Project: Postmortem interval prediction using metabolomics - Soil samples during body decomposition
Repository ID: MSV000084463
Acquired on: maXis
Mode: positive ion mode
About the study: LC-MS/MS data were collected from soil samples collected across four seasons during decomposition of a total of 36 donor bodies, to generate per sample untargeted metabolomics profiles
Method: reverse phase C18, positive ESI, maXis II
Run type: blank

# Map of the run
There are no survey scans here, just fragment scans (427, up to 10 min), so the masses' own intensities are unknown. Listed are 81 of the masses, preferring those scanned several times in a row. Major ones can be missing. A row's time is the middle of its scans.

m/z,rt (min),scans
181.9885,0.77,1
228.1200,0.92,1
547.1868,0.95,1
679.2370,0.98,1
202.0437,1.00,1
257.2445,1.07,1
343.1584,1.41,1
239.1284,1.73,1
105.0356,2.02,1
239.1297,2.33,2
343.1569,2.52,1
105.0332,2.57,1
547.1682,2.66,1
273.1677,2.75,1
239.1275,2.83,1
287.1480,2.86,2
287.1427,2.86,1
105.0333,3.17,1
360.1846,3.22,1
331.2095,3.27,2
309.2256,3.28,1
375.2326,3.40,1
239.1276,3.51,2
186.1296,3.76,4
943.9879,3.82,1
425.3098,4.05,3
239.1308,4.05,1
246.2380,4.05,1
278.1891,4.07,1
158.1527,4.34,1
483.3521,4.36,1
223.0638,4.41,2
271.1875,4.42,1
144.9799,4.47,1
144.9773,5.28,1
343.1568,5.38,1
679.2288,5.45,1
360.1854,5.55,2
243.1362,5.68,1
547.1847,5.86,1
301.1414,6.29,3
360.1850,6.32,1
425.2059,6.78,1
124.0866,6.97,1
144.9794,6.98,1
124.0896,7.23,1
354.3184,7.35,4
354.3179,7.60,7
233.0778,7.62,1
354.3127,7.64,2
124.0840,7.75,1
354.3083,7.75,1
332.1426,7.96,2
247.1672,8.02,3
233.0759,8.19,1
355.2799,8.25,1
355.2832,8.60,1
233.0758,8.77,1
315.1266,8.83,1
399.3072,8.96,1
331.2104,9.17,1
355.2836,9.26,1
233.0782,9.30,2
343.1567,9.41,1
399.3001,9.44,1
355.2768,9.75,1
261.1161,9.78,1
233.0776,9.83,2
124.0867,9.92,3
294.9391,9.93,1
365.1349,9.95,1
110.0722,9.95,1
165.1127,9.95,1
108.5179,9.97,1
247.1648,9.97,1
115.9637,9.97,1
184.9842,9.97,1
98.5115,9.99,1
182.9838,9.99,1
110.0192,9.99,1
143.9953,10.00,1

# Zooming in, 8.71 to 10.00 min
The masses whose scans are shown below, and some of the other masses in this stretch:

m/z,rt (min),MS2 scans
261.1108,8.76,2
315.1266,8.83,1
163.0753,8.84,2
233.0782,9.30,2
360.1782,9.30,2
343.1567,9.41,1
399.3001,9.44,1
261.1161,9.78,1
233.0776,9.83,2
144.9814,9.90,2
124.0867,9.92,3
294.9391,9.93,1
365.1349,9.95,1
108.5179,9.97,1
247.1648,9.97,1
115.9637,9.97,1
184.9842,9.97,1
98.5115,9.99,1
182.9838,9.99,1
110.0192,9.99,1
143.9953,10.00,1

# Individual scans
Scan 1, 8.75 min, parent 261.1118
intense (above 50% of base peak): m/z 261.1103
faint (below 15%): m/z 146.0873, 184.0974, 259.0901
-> Ion formula probably C15H17O4+. This scan alone may not settle the call.

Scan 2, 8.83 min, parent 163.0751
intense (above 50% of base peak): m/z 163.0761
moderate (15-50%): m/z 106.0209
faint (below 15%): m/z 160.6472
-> The ion is C10H11O2+. This scan alone may not settle the call.

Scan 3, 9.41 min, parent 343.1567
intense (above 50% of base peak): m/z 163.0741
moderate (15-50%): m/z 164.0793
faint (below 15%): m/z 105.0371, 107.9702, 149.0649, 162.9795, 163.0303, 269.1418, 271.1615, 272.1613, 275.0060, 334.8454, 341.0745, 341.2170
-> Ion formula probably C20H23O5+. This scan alone may not settle the call.

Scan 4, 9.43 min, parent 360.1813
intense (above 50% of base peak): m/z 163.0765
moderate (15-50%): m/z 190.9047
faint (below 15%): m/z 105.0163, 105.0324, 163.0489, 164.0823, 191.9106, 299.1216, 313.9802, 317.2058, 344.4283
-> [M+NH4]+ of C20H22O5; probably Di(propylene glycol) dibenzoate, CC(COCC(C)OC(=O)c1ccccc1)OC(=O)c1ccccc1 or a near isomer. (p = 0.77). Likely class: Benzene and substituted derivatives. This scan alone may not settle the call.
Chance of each structure for C20H22O5 [M+NH4]+: Di(propylene glycol) dibenzoate, CC(COCC(C)OC(=O)c1ccccc1)OC(=O)c1ccccc1 (0.42) | 2-(2-benzoyloxypropoxy)propyl benzoate, CC(COC(=O)c1ccccc1)OCC(C)OC(=O)c1ccccc1 (0.17) | 2-(1-benzoyloxypropan-2-yloxy)propyl benzoate, CC(COC(=O)c1ccccc1)OC(C)COC(=O)c1ccccc1 (0.09) | 3-(3-benzoyloxypropoxy)propyl benzoate, O=C(OCCCOCCCOC(=O)c1ccccc1)c1ccccc1 (0.07) | other (0.25)
Peaks: 105.0163 C3H5O4+ | 105.0324 C7H5O+ | 163.0765 C10H11O2+

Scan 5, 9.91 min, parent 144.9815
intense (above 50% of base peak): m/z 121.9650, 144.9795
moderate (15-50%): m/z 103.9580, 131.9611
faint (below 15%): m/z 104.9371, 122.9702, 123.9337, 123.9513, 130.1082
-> Likely inorganic or metal-containing ion. (p = 0.80)

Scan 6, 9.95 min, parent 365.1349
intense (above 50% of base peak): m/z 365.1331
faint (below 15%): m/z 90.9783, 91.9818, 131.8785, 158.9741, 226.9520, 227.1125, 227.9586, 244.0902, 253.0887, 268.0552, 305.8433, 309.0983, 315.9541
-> Ion formula probably C20H22NaO5+. Another ion of the same compound would help confirm this.

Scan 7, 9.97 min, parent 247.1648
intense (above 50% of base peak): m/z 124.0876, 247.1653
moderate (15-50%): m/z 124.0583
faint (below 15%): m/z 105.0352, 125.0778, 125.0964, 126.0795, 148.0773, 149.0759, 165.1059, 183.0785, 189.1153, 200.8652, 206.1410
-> Ion formula probably C12H19N6+. This scan alone may not settle the call. (p = 0.86).
Peaks: 124.0876 C6H10N3+ | 189.1153 C10H13N4+ (loss of C2H6N2) | 206.1410 C10H16N5+ (loss of C2H3N) | 247.1653 C12H19N6+ precursor

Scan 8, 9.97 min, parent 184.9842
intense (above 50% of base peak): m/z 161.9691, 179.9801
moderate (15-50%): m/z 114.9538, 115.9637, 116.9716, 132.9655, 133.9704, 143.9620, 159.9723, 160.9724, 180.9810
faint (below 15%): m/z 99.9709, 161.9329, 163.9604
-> Likely inorganic or metal-containing ion. (p = 0.80)

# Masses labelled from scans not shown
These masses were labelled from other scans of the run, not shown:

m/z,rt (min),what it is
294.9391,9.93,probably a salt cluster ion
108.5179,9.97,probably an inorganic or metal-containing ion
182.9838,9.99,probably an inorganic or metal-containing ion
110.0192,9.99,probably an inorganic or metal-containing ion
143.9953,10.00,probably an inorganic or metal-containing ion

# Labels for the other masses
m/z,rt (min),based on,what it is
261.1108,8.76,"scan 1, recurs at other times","tentatively C15H17O4+ (perhaps background, or a peak's tail)"
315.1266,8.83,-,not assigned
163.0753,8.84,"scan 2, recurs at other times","probably C10H11O2+ (perhaps background, or a peak's tail)"
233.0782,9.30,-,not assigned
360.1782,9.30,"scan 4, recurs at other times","likely Di(propylene glycol) dibenzoate or an isomer, C20H22O5 [M+NH4]+, usually a lab contaminant (perhaps background, or a peak's tail)"
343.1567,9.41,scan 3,tentatively C20H23O5+
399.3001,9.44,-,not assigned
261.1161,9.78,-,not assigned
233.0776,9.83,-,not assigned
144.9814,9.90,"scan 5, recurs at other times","probably an inorganic or metal-containing ion (perhaps background, or a peak's tail)"
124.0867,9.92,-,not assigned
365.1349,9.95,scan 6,tentatively C20H22NaO5+
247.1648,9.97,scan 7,tentatively C12H19N6+
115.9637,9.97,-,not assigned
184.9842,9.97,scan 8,probably an inorganic or metal-containing ion
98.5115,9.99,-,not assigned